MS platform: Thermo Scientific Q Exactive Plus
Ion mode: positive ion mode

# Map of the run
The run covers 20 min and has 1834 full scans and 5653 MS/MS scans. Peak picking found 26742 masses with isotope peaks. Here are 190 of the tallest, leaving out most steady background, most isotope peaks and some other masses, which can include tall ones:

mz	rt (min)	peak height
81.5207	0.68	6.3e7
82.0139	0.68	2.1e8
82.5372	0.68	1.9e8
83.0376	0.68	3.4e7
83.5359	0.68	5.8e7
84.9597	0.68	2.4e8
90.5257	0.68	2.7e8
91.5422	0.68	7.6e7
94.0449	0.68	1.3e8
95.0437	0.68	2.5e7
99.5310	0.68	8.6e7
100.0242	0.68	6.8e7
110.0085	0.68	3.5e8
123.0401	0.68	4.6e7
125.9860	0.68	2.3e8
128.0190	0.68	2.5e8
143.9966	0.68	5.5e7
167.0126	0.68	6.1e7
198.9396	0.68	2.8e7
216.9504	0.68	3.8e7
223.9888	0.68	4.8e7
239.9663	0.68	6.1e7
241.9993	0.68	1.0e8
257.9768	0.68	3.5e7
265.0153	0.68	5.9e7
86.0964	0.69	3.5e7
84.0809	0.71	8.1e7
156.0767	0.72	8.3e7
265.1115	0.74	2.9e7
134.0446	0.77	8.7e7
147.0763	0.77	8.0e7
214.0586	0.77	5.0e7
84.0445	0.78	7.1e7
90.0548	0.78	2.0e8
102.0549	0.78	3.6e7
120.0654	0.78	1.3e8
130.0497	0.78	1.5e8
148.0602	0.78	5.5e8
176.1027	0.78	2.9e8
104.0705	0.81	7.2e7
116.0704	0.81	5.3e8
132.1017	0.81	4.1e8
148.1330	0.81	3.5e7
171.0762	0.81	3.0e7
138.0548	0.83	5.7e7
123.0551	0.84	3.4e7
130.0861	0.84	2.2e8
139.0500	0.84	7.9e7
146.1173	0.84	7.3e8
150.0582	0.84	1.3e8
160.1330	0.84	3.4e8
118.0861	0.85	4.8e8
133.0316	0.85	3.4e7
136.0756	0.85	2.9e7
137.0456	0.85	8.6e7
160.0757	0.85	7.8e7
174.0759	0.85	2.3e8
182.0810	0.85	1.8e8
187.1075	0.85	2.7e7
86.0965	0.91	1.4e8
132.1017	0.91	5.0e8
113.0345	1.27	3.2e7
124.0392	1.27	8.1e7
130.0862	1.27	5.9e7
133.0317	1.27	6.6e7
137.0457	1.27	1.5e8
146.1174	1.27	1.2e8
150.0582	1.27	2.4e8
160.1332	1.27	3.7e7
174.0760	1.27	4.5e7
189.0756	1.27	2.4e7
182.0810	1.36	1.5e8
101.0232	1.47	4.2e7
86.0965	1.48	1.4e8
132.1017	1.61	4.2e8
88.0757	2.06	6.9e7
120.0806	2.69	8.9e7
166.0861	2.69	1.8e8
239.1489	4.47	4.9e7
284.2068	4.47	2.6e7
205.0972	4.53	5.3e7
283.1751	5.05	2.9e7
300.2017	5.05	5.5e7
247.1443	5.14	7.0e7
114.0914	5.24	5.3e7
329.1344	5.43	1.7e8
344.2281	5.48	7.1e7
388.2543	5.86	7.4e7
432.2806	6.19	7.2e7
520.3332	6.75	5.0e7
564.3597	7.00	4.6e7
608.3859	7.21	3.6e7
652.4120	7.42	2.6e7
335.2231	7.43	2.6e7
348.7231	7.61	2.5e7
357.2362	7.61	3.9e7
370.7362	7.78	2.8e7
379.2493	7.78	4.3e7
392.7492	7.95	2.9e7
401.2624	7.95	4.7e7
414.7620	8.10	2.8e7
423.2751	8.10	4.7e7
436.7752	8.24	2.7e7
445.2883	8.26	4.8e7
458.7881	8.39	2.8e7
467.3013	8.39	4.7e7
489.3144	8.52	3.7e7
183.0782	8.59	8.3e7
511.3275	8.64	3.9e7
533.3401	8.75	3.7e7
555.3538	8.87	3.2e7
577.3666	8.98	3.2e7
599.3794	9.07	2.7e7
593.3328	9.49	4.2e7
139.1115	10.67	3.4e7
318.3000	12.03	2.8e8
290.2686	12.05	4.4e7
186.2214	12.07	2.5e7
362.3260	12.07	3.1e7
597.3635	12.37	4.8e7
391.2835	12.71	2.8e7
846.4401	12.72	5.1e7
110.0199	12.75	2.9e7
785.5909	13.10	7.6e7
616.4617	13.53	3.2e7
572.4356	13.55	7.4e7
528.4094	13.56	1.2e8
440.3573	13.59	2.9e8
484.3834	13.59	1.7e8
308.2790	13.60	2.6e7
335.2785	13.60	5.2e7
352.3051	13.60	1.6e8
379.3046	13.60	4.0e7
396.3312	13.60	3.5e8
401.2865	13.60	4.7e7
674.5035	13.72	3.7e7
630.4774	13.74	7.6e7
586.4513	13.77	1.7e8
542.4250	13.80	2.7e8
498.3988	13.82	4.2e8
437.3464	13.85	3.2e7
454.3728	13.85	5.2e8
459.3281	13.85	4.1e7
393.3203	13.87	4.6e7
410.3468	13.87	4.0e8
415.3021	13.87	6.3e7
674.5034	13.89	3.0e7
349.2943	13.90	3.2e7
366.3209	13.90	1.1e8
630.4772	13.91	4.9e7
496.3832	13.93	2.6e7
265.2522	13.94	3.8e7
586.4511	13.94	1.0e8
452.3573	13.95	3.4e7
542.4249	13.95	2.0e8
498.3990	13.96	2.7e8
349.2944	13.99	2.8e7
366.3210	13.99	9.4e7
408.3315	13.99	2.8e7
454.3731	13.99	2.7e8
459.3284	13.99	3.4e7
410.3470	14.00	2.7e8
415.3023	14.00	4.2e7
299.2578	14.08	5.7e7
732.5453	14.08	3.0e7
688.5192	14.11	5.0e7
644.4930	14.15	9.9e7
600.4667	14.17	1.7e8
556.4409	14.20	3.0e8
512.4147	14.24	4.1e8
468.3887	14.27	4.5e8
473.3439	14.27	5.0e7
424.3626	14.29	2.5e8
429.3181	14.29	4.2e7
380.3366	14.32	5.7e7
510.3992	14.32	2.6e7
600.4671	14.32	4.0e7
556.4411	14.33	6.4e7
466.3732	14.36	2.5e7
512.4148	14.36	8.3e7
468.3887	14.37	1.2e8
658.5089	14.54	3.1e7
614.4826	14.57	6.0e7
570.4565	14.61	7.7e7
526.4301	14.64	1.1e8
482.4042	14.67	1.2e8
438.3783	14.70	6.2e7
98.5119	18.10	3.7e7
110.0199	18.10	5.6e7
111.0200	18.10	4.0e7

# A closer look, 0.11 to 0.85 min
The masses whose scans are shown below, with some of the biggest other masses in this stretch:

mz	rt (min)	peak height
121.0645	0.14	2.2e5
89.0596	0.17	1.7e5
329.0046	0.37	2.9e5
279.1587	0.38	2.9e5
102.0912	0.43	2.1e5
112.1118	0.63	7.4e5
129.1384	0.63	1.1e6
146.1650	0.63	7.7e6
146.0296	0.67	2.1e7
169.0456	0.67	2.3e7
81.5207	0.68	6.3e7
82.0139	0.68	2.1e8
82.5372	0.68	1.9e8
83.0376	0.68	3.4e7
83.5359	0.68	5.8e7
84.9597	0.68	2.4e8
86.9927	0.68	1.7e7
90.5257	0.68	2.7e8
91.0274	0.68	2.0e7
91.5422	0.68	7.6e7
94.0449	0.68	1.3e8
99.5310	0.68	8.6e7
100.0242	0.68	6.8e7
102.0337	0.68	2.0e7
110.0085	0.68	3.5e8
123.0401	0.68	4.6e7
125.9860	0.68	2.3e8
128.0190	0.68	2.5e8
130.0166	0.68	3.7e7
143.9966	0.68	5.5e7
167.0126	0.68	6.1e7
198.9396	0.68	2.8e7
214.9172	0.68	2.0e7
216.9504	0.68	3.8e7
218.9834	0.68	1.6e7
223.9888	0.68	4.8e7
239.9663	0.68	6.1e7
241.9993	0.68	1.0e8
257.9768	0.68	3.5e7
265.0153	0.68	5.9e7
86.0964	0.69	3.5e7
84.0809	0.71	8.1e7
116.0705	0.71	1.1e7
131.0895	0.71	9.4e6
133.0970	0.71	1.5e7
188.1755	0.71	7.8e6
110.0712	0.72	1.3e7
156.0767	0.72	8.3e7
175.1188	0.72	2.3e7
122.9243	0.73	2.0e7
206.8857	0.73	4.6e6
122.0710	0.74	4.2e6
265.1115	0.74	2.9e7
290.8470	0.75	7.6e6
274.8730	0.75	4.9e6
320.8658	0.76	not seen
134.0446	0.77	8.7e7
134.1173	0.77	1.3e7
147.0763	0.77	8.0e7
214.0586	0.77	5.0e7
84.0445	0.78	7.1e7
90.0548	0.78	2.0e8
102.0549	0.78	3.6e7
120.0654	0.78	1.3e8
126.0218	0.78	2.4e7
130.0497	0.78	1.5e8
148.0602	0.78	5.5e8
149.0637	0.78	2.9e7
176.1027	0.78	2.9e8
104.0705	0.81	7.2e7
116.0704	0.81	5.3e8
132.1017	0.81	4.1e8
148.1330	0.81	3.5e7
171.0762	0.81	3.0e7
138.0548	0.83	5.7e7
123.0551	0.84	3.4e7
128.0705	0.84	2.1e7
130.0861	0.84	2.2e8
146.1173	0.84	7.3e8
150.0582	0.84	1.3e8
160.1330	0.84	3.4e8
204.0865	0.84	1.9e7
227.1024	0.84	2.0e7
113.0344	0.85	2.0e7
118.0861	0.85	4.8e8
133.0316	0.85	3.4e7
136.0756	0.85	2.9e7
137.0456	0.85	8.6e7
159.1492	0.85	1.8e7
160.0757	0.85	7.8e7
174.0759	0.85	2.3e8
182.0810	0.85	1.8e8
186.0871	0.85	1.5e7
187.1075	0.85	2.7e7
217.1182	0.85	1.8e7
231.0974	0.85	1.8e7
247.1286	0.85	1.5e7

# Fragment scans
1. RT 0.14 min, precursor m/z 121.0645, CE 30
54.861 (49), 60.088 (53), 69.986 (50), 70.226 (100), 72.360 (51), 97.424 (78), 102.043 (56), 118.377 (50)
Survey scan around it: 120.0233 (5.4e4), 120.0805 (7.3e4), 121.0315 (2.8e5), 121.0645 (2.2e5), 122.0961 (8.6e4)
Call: Best ion formula, uncertain: C8H9O+. Some main peaks are unassigned, so the spectrum may be mixed. The spectrum may be mixed.

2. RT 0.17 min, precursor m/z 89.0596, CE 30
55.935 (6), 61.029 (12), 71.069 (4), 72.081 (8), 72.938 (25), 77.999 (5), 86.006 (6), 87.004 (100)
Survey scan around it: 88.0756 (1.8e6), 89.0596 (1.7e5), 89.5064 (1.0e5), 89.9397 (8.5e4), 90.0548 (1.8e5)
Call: Likely formula C4H8O2 ([M+H]+, ion C4H9O2+). Some main peaks are unassigned, so the spectrum may be mixed. The spectrum may be mixed.

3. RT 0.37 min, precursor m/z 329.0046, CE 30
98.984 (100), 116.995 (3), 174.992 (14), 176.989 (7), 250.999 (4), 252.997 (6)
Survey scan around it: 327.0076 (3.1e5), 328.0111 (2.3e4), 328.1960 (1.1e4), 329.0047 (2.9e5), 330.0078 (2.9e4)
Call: Best ion formula, uncertain: C9H19Cl3O4P+. What was isolated is the M+2 isotope of that ion.

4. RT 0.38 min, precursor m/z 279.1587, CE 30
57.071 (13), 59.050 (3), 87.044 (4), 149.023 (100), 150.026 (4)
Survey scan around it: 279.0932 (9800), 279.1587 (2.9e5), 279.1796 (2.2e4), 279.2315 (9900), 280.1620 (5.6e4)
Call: Likely formula C16H22O4 ([M+H]+, ion C16H23O4+). Class: Benzene and substituted derivatives.
Peaks: 149.023 C8H5O3+ loss of C8H18O | 57.071 C4H9+

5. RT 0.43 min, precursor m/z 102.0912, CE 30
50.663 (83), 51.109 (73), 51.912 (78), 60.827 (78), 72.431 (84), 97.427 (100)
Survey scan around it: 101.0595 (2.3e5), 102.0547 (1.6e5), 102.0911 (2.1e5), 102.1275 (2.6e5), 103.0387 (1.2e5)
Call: Best ion formula, uncertain: C5H12NO+. Another ion of the same compound would help confirm this. Some main peaks are unassigned, so the spectrum may be mixed. The spectrum may be mixed.

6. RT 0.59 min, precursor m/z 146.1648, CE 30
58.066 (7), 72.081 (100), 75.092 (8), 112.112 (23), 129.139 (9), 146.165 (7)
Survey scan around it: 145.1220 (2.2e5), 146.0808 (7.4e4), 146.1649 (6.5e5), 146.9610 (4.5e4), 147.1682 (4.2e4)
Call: Neutral formula C7H19N3 ([M+H]+); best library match spermidine, SMILES NCCCCNCCCN. Belongs to Organic nitrogen compounds / Organonitrogen compounds.
Peaks: 146.165 C7H20N3+ (precursor) | 129.139 C7H17N2+ loss of NH3 | 75.092 C3H11N2+ loss of C4H9N | 72.081 C4H10N+ (*CCCCN) | 58.066 C3H8N+ loss of C4H12N2

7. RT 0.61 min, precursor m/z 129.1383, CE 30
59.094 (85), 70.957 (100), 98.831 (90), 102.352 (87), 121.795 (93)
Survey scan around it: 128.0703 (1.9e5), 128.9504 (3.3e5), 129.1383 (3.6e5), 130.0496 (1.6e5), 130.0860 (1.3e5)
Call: Elutes with scan 6, and the two masses fit one molecule, C7H19N3, as [M+H]+ there and [M+H-NH3]+ here. The ion is then C7H17N2+.

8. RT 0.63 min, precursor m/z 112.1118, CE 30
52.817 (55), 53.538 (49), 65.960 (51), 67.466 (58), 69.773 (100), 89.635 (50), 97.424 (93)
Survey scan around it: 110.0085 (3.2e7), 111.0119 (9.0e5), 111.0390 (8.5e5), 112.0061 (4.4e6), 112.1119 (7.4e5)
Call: Best ion formula, uncertain: C7H14N+. Possibly formed in the source. Some main peaks are unassigned, so the spectrum may be mixed. The spectrum may be mixed.

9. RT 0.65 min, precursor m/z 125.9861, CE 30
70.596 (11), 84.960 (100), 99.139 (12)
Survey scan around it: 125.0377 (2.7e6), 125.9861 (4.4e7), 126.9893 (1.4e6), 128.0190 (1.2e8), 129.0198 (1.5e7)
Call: Likely calcium adduct ion: CaC3H4NO2+. A better scan would help confirm this.

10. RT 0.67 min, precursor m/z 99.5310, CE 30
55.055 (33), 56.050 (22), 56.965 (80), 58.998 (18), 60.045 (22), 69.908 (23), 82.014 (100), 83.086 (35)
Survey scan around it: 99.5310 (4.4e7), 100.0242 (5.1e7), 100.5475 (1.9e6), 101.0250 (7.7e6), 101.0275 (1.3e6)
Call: No formula scored well. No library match. The spectrum may be mixed.

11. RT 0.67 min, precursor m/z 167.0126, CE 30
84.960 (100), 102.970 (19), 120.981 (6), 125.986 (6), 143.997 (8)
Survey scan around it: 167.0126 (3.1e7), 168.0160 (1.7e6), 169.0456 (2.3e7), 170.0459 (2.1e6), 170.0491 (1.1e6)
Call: Reads as inorganic or metal-containing ion.

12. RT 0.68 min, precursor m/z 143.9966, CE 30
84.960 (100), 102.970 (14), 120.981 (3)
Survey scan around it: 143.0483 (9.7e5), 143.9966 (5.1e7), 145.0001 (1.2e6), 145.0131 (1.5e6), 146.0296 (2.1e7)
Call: Likely calcium adduct ion: CaC4H5N2Na+.

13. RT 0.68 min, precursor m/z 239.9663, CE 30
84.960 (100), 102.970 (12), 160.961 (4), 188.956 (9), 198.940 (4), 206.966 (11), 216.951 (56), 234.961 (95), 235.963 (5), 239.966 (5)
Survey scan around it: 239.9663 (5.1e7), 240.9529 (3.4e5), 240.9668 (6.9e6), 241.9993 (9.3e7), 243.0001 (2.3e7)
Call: Reads as inorganic or metal-containing ion.

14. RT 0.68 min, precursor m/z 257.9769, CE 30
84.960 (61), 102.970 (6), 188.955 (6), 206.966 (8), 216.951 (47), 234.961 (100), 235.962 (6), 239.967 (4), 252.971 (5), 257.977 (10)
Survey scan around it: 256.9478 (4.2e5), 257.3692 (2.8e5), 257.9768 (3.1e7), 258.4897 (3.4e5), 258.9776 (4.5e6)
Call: Reads as inorganic or metal-containing ion.

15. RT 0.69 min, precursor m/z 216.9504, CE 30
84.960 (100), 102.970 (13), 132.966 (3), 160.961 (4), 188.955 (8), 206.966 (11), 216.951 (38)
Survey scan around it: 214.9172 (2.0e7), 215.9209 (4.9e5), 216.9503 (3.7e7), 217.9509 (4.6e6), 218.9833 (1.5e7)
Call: Reads as inorganic or metal-containing ion.

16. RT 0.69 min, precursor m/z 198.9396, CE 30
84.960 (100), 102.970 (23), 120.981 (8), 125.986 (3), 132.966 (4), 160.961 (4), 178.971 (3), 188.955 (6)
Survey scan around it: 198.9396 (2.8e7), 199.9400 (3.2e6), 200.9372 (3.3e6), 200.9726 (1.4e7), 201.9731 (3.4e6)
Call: Reads as inorganic or metal-containing ion.

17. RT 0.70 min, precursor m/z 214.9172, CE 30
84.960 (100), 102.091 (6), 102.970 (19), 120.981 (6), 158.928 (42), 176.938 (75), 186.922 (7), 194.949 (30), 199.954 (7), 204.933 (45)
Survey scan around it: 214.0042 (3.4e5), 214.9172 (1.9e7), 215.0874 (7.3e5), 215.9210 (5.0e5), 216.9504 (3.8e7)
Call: Reads as inorganic or metal-containing ion.

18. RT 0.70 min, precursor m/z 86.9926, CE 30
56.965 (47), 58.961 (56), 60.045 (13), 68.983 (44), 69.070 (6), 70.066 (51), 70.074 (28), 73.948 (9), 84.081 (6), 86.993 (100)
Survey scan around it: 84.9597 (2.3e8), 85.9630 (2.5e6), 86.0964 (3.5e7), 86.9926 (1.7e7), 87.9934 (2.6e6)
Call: Mass differences fit H2O to 68.983, C2H4 to 58.961. No formula scored well. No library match.

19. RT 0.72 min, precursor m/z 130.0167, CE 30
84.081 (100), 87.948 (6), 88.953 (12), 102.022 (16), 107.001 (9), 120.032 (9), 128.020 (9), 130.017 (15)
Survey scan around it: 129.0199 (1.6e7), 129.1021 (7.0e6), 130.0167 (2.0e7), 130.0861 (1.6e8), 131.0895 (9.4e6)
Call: No formula scored well. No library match. The spectrum may be mixed.

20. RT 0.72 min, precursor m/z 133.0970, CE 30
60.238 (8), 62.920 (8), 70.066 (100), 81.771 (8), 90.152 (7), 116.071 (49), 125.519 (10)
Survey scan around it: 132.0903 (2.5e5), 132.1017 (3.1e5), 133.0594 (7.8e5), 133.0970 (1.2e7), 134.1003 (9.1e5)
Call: Likely formula C5H12N2O2 ([M+H]+, ion C5H13N2O2+).
Peaks: 116.071 C5H10NO2+ loss of NH3 | 70.066 C4H8N+ loss of CH5NO2
Ranked candidates for C5H12N2O2 [M+H]+: 0.27 Ornithine, NCCCC(N)C(=O)O | 0.73 something else

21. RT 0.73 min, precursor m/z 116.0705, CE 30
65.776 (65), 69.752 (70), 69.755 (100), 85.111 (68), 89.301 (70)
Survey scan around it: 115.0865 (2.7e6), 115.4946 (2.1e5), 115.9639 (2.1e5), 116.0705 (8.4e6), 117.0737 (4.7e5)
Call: Comes out with scan 20, and together they fit one molecule, C5H12N2O2, as [M+H]+ there and [M+H-NH3]+ here. So this ion is probably C5H10NO2+.

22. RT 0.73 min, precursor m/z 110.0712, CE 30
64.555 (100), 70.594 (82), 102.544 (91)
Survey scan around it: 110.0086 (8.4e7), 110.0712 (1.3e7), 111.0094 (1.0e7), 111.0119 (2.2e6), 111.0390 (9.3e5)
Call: Composition C5H8N3+; not identified further. Possibly formed in the source. Some main peaks are unassigned, so the spectrum may be mixed. The spectrum may be mixed.

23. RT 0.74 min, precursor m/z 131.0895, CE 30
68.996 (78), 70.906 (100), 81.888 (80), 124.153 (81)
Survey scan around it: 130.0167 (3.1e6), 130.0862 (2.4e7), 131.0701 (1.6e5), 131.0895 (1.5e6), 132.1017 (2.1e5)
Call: Best ion formula, uncertain: C6H12NO2+. What was isolated is the M+1 isotope of that ion.

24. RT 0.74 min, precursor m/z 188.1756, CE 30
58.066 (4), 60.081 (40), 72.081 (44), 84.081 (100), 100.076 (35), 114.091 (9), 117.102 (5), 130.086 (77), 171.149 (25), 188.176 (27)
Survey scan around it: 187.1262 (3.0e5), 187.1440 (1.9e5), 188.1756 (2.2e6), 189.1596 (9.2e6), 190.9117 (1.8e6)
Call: [M+H]+ of C9H21N3O; best candidate, uncertain: N1-Acetylspermidine, CC(=O)NCCCNCCCCN. Class: Carboximidic acids and derivatives.
Peaks: 188.176 C9H22N3O+ (precursor) | 171.149 C9H19N2O+ loss of NH3 | 117.102 C5H13N2O+ loss of C4H9N | 114.091 C6H12NO+ loss of C3H10N2 | 100.076 C5H10NO+ loss of C4H12N2 | 84.081 C5H10N+ loss of C4H12N2O | 72.081 C4H10N+ loss of C5H12N2O | 60.081 C3H10N+ loss of C6H12N2O | 58.066 C3H8N+ loss of C6H14N2O
Ranked candidates for C9H21N3O [M+H]+: 0.58 N1-Acetylspermidine, CC(=O)NCCCNCCCCN | 0.03 N8-Acetylspermidine, CC(=O)NCCCCNCCCN | 0.39 something else

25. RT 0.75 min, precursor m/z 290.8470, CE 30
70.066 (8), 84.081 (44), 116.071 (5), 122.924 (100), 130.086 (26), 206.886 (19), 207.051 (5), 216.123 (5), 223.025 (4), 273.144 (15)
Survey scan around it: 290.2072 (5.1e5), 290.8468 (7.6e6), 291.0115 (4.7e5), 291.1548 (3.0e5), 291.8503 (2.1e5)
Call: Reads as inorganic or metal-containing ion. A better scan would help confirm this.

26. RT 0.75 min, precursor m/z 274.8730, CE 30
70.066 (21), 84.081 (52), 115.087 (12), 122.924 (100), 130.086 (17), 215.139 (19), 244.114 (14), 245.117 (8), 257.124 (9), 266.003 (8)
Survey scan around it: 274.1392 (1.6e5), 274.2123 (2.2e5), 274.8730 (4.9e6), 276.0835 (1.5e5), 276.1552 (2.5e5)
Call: Fragments with one fitting formula: 70.066 C4H8N+. No formula scored well. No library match.

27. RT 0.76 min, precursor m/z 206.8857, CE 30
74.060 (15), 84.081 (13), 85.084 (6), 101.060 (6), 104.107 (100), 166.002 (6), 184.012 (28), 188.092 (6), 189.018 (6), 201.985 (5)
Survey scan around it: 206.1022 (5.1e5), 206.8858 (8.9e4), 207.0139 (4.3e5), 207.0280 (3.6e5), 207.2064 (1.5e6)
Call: No formula scored well. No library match. The spectrum may be mixed.

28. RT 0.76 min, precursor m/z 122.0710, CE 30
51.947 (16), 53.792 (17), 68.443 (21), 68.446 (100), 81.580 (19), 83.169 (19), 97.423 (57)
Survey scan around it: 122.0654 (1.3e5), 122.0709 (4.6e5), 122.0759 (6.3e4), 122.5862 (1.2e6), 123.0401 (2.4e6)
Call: Composition C6H8N3+; not identified further. Possibly formed in the source. Some main peaks are unassigned, so the spectrum may be mixed. The spectrum may be mixed.

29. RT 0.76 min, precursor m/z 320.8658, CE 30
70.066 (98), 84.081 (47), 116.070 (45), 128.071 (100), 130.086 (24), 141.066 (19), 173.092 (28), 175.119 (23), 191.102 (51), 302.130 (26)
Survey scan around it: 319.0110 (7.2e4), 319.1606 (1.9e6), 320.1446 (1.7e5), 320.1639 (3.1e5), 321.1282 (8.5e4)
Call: Fragments with one fitting formula: 116.070 C5H10NO2+, 84.081 C5H10N+, 70.066 C4H8N+. No formula scored well. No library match.

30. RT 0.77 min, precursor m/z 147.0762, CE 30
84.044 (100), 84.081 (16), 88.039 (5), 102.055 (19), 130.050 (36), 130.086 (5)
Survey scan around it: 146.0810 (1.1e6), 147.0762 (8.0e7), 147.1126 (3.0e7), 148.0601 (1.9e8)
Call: [M+H]+ of Glutamine (C5H10N2O3); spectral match. NC(=O)CCC(N)C(=O)O.
Peaks: 130.050 C5H8NO3+ loss of NH3 | 102.055 C4H8NO2+ loss of CH3NO | 84.044 C4H6NO+ loss of CH5NO2

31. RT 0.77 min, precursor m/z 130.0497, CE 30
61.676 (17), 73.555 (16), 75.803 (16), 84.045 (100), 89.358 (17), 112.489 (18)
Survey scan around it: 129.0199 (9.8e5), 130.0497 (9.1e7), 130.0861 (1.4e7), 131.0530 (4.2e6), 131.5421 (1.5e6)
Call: Appears at about the same time as scan 30, and together they fit one molecule, C5H10N2O3, as [M+H]+ there and [M+H-NH3]+ here. That would make the ion C5H8NO3+.
Peaks: 84.045 C4H6NO+ loss of CH2O2

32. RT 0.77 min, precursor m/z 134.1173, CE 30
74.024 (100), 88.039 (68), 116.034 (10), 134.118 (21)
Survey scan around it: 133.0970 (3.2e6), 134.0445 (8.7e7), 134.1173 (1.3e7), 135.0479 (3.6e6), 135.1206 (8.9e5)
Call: Best ion formula, uncertain: C6H16NO2+. A better scan would help confirm this. Some main peaks are unassigned, so the spectrum may be mixed. The spectrum may be mixed.

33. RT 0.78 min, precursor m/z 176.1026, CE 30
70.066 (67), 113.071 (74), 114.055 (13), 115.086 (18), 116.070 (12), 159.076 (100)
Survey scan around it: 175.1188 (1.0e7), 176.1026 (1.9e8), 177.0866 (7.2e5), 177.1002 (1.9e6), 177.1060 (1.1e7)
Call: Neutral formula C6H13N3O3 ([M+H]+); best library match Citrulline, SMILES NC(=O)NCCCC(N)C(=O)O.
Peaks: 159.076 C6H11N2O3+ loss of NH3 | 116.070 C5H10NO2+ (*CCCC(N)C(=O)O) | 115.086 C5H11N2O+ loss of CH3NO2 | 114.055 C5H8NO2+ loss of CH6N2O | 113.071 C5H9N2O+ loss of CH5NO2 | 70.066 C4H8N+ loss of C2H6N2O3

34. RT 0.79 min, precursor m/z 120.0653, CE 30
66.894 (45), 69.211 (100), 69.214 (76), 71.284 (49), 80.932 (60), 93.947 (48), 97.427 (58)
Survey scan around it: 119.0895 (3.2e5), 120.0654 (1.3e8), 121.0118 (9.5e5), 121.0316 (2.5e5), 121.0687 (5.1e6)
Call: Composition C4H10NO3+; not identified further. Some main peaks are unassigned, so the spectrum may be mixed.

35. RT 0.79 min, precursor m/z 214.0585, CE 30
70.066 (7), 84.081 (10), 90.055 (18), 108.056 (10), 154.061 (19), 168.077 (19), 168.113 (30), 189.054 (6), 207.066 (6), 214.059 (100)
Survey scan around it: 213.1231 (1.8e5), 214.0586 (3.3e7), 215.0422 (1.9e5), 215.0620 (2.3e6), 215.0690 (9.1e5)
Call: Elutes with scan 33, and together they fit one molecule, C6H13N3O3, as [M+H]+ there and [M+K]+ here. That would make the ion C6H13KN3O3+.

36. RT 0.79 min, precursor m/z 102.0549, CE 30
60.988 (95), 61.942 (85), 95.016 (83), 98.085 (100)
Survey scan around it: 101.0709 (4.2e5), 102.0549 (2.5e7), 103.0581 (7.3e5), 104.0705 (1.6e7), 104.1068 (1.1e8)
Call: Appears at about the same time as scan 30, whose fragments include this mass, so it may be a piece formed before the scan. Without that clue: Best ion formula, uncertain: C4H8NO2+. Possibly formed in the source. Some main peaks are unassigned, so the spectrum may be mixed.

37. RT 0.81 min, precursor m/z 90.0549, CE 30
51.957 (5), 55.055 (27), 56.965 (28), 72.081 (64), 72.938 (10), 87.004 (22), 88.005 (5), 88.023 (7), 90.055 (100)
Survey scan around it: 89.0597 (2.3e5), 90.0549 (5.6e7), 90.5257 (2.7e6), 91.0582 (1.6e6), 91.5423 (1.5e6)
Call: Composition C3H8NO2+; not identified further. Some main peaks are unassigned, so the spectrum may be mixed.

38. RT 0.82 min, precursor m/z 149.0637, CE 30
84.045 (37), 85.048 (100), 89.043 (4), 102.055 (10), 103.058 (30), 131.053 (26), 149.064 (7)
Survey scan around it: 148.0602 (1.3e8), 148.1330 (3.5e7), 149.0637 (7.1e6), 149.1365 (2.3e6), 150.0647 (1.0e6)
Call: Composition C5H10NO4+; not identified further. What was isolated is the M+1 isotope of that ion.

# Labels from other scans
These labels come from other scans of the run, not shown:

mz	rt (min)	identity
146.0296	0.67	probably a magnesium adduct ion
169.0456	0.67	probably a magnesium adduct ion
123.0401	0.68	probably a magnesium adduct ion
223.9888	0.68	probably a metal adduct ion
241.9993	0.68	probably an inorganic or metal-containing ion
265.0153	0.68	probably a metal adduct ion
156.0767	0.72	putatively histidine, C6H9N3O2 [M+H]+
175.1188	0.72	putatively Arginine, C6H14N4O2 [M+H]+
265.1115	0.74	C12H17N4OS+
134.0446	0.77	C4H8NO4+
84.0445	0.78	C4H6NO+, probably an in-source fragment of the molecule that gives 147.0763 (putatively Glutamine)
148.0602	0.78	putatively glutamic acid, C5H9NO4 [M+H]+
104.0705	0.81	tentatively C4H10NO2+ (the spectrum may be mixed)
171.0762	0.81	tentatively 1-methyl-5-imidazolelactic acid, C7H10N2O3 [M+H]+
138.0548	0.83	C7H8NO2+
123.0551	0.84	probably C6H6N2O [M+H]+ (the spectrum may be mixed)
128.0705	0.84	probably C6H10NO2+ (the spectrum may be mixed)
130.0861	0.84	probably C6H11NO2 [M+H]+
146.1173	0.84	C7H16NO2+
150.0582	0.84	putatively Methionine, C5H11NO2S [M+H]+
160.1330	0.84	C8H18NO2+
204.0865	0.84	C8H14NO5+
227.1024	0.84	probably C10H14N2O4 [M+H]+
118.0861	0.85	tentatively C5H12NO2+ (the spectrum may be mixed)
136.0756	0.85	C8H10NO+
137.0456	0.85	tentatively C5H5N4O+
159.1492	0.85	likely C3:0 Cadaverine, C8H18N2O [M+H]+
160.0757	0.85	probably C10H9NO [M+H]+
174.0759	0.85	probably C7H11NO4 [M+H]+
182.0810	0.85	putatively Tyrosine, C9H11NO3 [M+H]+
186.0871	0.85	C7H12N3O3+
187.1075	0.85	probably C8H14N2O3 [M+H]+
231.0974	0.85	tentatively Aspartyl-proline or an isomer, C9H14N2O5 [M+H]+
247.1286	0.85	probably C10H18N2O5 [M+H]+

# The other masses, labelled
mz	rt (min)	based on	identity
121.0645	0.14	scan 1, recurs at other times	tentatively C8H9O+ (the spectrum may be mixed) (perhaps background, or a peak's tail)
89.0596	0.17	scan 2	probably C4H8O2 [M+H]+ (the spectrum may be mixed)
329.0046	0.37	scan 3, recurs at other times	perhaps an isotope peak of C9H19Cl3O4P+ (perhaps background, or a peak's tail)
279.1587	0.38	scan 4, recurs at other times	probably C16H22O4 [M+H]+ (perhaps background, or a peak's tail)
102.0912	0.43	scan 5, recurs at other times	tentatively C5H12NO+ (the spectrum may be mixed) (perhaps background, or a peak's tail)
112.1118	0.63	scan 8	tentatively C7H14N+ (the spectrum may be mixed)
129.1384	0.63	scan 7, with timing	probably [M+H-NH3]+ of the molecule that gives 146.1650 (putatively spermidine)
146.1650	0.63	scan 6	putatively spermidine, C7H19N3 [M+H]+
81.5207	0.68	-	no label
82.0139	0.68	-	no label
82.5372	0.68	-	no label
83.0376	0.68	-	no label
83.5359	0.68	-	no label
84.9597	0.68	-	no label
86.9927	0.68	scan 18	no label
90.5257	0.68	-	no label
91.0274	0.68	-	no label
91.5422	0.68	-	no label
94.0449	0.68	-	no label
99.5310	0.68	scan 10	no label
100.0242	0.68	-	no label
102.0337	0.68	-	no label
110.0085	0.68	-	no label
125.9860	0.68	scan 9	probably a calcium adduct ion
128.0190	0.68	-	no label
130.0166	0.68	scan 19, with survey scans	probably an isotope peak of 128.0190
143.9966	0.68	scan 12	probably a calcium adduct ion
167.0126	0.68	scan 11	probably an inorganic or metal-containing ion
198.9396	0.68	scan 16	probably an inorganic or metal-containing ion
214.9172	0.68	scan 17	probably an inorganic or metal-containing ion
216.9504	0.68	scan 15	probably an inorganic or metal-containing ion
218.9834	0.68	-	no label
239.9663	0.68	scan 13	probably an inorganic or metal-containing ion
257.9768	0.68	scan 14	probably an inorganic or metal-containing ion
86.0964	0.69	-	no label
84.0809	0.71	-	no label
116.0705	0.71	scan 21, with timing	probably [M+H-NH3]+ of the molecule that gives 133.0970 (C5H12N2O2)
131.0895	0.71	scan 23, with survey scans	probably an isotope peak of 130.0861
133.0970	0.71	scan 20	probably C5H12N2O2 [M+H]+
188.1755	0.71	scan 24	tentatively N1-Acetylspermidine, C9H21N3O [M+H]+
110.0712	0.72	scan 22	probably C5H8N3+ (the spectrum may be mixed)
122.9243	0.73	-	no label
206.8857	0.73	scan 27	no label
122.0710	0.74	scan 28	probably C6H8N3+ (the spectrum may be mixed)
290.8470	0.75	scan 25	probably an inorganic or metal-containing ion
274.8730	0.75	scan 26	no label
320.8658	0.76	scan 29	no label
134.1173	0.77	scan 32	tentatively C6H16NO2+ (the spectrum may be mixed)
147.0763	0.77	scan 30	putatively Glutamine, C5H10N2O3 [M+H]+
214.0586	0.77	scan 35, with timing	probably [M+K]+ of the molecule that gives 176.1027 (putatively Citrulline)
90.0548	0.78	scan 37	probably C3H8NO2+ (the spectrum may be mixed)
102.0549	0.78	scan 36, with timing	C4H8NO2+, probably an in-source fragment of the molecule that gives 147.0763 (putatively Glutamine)
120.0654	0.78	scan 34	probably C4H10NO3+ (the spectrum may be mixed)
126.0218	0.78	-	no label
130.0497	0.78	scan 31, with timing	probably [M+H-NH3]+ of the molecule that gives 147.0763 (putatively Glutamine)
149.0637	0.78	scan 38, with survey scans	probably an isotope peak of 148.0602
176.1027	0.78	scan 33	putatively Citrulline, C6H13N3O3 [M+H]+
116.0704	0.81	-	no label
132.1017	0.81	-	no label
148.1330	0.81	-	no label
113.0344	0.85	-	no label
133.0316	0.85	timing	probably [M+H-NH3]+ of the molecule that gives 150.0582 (putatively Methionine)
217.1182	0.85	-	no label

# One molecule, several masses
- At 0.63 min, 2 masses probably come from one molecule, putatively spermidine (C7H19N3): 146.1650 [M+H]+ and 129.1384 [M+H-NH3]+.
- At 0.71 min, 2 masses probably come from one molecule, C5H12N2O2: 133.0970 [M+H]+ and 116.0705 [M+H-NH3]+.
- At 0.77 min, 4 masses probably come from one molecule, putatively Glutamine (C5H10N2O3): 147.0763 [M+H]+, 130.0497 [M+H-NH3]+, 84.0445 fragment and 102.0549 fragment.
- At 0.78 min, 2 masses probably come from one molecule, putatively Citrulline (C6H13N3O3): 176.1027 [M+H]+ and 214.0586 [M+K]+.
- At 0.84 min, 2 masses probably come from one molecule, putatively Methionine (C5H11NO2S): 150.0582 [M+H]+ and 133.0316 [M+H-NH3]+.